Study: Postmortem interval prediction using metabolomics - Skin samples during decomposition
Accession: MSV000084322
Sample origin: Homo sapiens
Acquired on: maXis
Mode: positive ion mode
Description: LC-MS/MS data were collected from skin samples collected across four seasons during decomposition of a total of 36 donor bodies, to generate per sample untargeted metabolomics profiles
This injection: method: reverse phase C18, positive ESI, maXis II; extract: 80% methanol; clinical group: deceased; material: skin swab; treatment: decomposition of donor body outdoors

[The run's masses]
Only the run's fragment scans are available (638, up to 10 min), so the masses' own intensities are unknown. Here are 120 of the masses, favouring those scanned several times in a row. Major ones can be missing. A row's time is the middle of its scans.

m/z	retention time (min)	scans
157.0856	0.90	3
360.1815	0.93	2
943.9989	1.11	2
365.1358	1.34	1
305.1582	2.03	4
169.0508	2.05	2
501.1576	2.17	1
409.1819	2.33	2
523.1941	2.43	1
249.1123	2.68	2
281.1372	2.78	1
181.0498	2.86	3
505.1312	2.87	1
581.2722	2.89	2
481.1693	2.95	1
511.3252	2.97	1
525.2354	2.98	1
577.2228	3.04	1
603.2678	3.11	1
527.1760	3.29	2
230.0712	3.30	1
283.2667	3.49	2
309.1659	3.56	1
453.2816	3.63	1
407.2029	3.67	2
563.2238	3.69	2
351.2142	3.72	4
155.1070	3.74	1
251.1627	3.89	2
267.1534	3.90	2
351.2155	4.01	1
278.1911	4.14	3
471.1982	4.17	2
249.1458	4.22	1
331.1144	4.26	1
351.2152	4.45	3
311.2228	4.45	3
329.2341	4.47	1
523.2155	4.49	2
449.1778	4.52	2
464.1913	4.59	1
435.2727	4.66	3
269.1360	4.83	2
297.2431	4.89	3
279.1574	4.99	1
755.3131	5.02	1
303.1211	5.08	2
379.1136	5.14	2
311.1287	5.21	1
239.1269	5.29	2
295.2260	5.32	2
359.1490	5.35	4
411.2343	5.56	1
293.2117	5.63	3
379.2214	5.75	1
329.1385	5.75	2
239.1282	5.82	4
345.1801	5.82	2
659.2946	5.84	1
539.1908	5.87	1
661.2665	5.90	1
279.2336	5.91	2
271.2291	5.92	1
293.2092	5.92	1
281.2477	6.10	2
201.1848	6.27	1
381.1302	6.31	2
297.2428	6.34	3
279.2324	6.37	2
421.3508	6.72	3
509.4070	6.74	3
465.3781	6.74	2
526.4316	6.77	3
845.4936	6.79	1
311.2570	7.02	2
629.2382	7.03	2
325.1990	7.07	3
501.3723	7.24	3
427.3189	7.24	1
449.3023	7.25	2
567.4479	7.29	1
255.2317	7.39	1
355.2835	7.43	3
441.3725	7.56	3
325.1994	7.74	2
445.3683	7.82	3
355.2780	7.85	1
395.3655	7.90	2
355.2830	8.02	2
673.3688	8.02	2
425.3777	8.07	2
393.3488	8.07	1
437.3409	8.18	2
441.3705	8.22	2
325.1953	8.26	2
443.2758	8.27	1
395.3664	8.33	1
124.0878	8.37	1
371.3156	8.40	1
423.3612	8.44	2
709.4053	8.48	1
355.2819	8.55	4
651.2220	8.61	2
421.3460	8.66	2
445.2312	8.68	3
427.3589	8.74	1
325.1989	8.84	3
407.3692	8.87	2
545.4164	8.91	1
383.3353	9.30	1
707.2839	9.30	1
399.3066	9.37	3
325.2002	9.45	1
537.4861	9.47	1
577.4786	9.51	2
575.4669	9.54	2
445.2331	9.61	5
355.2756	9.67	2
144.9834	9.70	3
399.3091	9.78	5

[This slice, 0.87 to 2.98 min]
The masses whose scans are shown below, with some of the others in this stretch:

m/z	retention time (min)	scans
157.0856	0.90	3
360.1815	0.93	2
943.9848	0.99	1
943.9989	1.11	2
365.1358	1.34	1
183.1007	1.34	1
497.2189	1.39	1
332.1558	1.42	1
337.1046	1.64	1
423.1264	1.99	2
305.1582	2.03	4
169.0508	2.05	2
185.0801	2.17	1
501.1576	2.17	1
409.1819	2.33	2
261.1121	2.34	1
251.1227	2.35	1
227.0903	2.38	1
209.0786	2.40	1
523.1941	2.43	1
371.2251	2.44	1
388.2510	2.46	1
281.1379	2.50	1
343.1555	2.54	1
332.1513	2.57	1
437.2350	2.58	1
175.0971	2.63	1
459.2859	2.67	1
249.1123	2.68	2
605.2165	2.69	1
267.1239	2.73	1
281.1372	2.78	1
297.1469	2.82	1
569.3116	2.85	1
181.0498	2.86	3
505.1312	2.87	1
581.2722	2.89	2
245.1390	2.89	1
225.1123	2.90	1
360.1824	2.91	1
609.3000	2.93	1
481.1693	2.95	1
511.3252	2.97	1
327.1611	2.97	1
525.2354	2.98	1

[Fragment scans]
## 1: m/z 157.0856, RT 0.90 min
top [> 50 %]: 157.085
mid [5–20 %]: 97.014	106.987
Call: Ion formula C8H13O3+; adduct and structure open. This scan alone may not settle the call.

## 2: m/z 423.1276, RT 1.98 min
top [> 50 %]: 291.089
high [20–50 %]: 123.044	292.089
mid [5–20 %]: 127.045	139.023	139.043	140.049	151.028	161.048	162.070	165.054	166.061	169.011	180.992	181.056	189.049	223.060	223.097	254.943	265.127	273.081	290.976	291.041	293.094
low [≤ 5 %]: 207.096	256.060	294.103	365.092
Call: Ion C20H23O10+, likely [M+H]+ of C20H22O10; structure open.
Possible structures for C20H22O10 [M+H]+ (probability): Oc1ccc(C2Oc3cc(OC4OCC(O)C(O)C4O)cc(O)c3CC2O)cc1O, p=21%; OCC1OC(Oc2cc(O)c3c(c2)OC(c2ccc(O)c(O)c2)C(O)C3)C(O)C1O, p=6%; not listed, p=73%
Peaks: 123.044 = C7H7O2+; 139.023 = C3H7O6+; 165.054 = C9H9O3+; 223.060 = C11H11O5+; 223.097 = C12H15O4+; 273.081 = C8H17O10+; 291.089 = C15H15O6+

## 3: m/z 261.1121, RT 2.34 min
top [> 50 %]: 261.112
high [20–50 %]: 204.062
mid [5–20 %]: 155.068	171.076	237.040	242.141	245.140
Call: Ion formula probably C13H18NaO4+. This ion alone may not settle the call.

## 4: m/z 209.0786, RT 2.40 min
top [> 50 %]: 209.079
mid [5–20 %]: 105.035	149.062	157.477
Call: Ion formula probably C11H13O4+. This scan alone may not settle the call.
Possible structures for C11H12O4 [M+H]+ (probability): 3,3-dimethoxy-1-phenylpropane-1,2-dione, COC(OC)C(=O)C(=O)c1ccccc1, p=20%; not listed, p=80%
Peaks: 105.035 = C7H5O+; 149.062 = C9H9O2+ (C2H4O2 lost); 209.079 = C11H13O4+ precursor

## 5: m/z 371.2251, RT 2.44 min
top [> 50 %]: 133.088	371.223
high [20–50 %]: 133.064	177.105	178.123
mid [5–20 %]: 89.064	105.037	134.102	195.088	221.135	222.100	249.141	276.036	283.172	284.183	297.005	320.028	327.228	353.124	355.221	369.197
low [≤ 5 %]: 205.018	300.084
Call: Ion formula C16H35O9+; adduct and structure open. This scan alone may not settle the call.

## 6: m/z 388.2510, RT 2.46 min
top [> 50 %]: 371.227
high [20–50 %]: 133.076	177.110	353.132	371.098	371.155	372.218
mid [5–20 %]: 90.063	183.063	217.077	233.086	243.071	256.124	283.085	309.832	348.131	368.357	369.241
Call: Ion formula probably C16H38NO9+. This scan alone may not settle the call. Some main peaks are unassigned, so the spectrum may be mixed.

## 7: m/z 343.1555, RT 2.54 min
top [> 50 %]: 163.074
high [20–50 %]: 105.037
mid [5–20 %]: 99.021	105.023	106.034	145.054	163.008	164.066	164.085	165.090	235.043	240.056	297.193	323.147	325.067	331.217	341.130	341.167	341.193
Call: [M+H]+ of C20H22O5, probably Di(propylene glycol) dibenzoate, CC(COCC(C)OC(=O)c1ccccc1)OC(=O)c1ccccc1.
Possible structures for C20H22O5 [M+H]+ (probability): Di(propylene glycol) dibenzoate, CC(COCC(C)OC(=O)c1ccccc1)OC(=O)c1ccccc1, p=83%; not listed, p=17%
Peaks: 163.074 = C10H11O2+; 165.090 = C10H13O2+

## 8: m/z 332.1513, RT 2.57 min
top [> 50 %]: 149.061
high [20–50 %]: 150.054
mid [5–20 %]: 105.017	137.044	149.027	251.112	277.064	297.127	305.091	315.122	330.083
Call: Ion formula C18H22NO5+; adduct and structure open. This scan alone may not settle the call.
Peaks: 105.017 = C3H5O4+; 137.044 = C4H9O5+; 149.061 = C9H9O2+; 150.054 = C8H8NO2+; 315.122 = C18H19O5+ (NH3 lost)

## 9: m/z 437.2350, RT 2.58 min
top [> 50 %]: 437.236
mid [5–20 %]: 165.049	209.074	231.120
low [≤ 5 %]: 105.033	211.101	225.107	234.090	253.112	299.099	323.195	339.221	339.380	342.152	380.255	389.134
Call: Ion formula C18H38NaO10+; adduct and structure open. This ion alone may not settle the call.

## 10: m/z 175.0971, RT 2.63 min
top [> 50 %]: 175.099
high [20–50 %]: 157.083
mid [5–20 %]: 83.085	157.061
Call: Ion formula C8H15O4+; adduct and structure open. This scan alone may not settle the call.

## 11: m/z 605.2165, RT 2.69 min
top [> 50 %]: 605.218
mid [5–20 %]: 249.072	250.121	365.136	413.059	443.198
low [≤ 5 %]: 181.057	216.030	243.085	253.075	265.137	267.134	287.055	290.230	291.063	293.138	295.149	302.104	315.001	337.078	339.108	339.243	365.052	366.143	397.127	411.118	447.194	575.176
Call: [M+Na]+ of C28H38O13; a weak lead is Lyoniresinol 9'-glucoside, COc1cc(C2c3c(cc(OC)c(O)c3OC)CC(CO)C2COC2OC(CO)C(O)C(O)C2O)cc(OC)c1O or something close to it. This scan alone may not settle the call.
Peaks: 267.134 = C16H20NaO2+; 315.001 = C11H7O11+; 365.136 = C20H22NaO5+; 397.127 = C20H22NaO7+; 411.118 = C15H23O13+; 575.176 = C26H32NaO13+ (C2H6 lost); 605.218 = C28H38NaO13+ precursor

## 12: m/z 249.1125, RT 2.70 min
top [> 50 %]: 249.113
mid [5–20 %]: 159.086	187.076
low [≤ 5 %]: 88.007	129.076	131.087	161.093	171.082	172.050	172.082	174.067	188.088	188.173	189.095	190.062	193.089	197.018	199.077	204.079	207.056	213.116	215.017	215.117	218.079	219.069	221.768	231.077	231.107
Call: Ion formula probably C14H17O4+.

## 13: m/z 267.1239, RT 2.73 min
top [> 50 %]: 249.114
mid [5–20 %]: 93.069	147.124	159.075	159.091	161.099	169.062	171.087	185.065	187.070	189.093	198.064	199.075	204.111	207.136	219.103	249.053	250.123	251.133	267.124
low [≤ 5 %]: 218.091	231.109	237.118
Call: Ion formula probably C14H19O5+. This scan alone may not settle the call.
Peaks: 93.069 = C7H9+; 199.075 = C13H11O2+; 219.103 = C13H15O3+ (CH4O2 lost); 249.114 = C14H17O4+ (H2O lost); 267.124 = C14H19O5+ precursor

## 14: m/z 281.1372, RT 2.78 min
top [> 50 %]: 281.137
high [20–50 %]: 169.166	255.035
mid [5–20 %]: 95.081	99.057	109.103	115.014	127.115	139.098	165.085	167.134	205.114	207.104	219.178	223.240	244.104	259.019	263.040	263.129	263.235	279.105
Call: Mass differences fit H2O to 263.129. Fragments with one fitting formula: 99.057 C4H7N2O+.

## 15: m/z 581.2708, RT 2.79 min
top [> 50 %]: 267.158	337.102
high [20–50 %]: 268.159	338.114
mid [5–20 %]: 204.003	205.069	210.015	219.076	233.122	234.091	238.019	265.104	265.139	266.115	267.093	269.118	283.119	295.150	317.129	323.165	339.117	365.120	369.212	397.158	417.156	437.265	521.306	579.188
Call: Ion C31H42NaO9+, likely [M+Na]+ of C31H42O9; structure open. This scan alone may not settle the call.
Peaks: 265.139 = C13H22NaO4+; 283.119 = C14H19O6+; 337.102 = C18H18NaO5+; 339.117 = C18H20NaO5+; 369.212 = C16H33O9+; 397.158 = C21H26NaO6+

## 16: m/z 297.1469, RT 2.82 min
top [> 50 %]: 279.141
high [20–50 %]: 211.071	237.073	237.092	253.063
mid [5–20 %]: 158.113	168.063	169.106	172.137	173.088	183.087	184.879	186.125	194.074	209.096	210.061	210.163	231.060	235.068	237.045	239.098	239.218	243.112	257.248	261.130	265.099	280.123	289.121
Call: Ion formula C19H21O3+; adduct and structure open. This scan alone may not settle the call. Some main peaks are unassigned, so the spectrum may be mixed.

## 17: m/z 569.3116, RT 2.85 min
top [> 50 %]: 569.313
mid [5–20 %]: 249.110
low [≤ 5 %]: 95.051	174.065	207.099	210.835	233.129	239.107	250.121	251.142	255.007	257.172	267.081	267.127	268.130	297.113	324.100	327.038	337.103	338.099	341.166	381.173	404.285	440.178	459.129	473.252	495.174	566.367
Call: [M+Na]+ of C24H50O13, probably dodecaethylene glycol, OCCOCCOCCOCCOCCOCCOCCOCCOCCOCCOCCOCCO. This ion alone may not settle the call.
Peaks: 381.173 = C14H30NaO10+; 569.313 = C24H50NaO13+ precursor

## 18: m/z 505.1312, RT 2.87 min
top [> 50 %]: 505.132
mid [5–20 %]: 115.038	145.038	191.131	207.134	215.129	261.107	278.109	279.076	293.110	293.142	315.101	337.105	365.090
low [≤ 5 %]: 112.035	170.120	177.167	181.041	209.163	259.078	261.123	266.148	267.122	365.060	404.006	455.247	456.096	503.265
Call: Ion formula C22H26NaO12+; adduct and structure open. This ion alone may not settle the call.

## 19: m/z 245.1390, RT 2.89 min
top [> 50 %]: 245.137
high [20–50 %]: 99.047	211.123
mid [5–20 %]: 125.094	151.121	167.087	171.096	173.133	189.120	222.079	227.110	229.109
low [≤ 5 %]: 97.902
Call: Ion formula probably C12H21O5+. This scan alone may not settle the call.

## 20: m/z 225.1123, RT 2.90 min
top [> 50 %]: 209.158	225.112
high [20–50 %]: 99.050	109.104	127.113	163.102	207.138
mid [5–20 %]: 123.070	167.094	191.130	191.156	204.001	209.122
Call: Ion formula C12H17O4+; adduct and structure open. This scan alone may not settle the call. Some main peaks are unassigned, so the spectrum may be mixed.

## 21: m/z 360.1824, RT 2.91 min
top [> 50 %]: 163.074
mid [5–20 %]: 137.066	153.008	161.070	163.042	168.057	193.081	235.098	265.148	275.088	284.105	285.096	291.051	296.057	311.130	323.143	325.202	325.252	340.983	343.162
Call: Likely Di(propylene glycol) dibenzoate, CC(COCC(C)OC(=O)c1ccccc1)OC(=O)c1ccccc1 or a close isomer (C20H22O5, [M+NH4]+). This scan alone may not settle the call.
Possible structures for C20H22O5 [M+NH4]+ (probability): Di(propylene glycol) dibenzoate, CC(COCC(C)OC(=O)c1ccccc1)OC(=O)c1ccccc1, p=46%; 2-(2-benzoyloxypropoxy)propyl benzoate, CC(COC(=O)c1ccccc1)OCC(C)OC(=O)c1ccccc1, p=19%; 2-(1-benzoyloxypropan-2-yloxy)propyl benzoate, CC(COC(=O)c1ccccc1)OC(C)COC(=O)c1ccccc1, p=9%; 3-(3-benzoyloxypropoxy)propyl benzoate, O=C(OCCCOCCCOC(=O)c1ccccc1)c1ccccc1, p=8%; not listed, p=18%
Peaks: 163.074 = C10H11O2+; 235.098 = C13H15O4+; 311.130 = C19H19O4+

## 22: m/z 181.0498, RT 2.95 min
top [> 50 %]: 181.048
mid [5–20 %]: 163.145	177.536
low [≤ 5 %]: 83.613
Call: Ion formula probably C9H9O4+. This scan alone may not settle the call.

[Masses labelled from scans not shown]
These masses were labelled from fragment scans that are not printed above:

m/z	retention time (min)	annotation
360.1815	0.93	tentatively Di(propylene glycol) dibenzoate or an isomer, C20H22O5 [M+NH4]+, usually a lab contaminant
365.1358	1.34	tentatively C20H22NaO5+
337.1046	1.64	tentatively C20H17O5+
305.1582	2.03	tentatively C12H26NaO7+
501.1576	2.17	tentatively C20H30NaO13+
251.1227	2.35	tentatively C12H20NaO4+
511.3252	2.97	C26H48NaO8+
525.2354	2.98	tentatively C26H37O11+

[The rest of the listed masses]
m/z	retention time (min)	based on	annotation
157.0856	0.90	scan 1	probably C8H13O3+
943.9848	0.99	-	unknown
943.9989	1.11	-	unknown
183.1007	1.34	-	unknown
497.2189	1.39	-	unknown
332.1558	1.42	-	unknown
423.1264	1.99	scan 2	probably C20H22O10 [M+H]+
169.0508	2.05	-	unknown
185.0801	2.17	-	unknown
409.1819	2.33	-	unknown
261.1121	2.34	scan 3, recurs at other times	tentatively C13H18NaO4+ (perhaps background, or a peak's tail)
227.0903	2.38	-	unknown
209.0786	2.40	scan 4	tentatively C11H13O4+
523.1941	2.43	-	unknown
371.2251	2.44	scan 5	probably C16H35O9+
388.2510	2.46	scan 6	tentatively C16H38NO9+ (the spectrum may be mixed)
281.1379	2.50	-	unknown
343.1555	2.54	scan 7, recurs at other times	likely Di(propylene glycol) dibenzoate, C20H22O5 [M+H]+, usually a lab contaminant (perhaps background, or a peak's tail)
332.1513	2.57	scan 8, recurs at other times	probably C18H22NO5+ (perhaps background, or a peak's tail)
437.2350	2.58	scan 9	probably C18H38NaO10+
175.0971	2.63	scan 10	probably C8H15O4+
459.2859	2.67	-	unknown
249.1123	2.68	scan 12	tentatively C14H17O4+
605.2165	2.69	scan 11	tentatively Lyoniresinol 9'-glucoside or an isomer, C28H38O13 [M+Na]+
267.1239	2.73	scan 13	tentatively C14H19O5+
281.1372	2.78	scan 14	unknown
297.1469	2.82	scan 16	probably C19H21O3+ (the spectrum may be mixed)
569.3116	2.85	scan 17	likely dodecaethylene glycol, C24H50O13 [M+Na]+, usually a lab contaminant
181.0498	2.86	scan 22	tentatively C9H9O4+
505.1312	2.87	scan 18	probably C22H26NaO12+
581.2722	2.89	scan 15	probably C31H42O9 [M+Na]+
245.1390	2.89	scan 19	tentatively C12H21O5+
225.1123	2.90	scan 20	probably C12H17O4+ (the spectrum may be mixed)
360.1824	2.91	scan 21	likely Di(propylene glycol) dibenzoate or an isomer, C20H22O5 [M+NH4]+, usually a lab contaminant
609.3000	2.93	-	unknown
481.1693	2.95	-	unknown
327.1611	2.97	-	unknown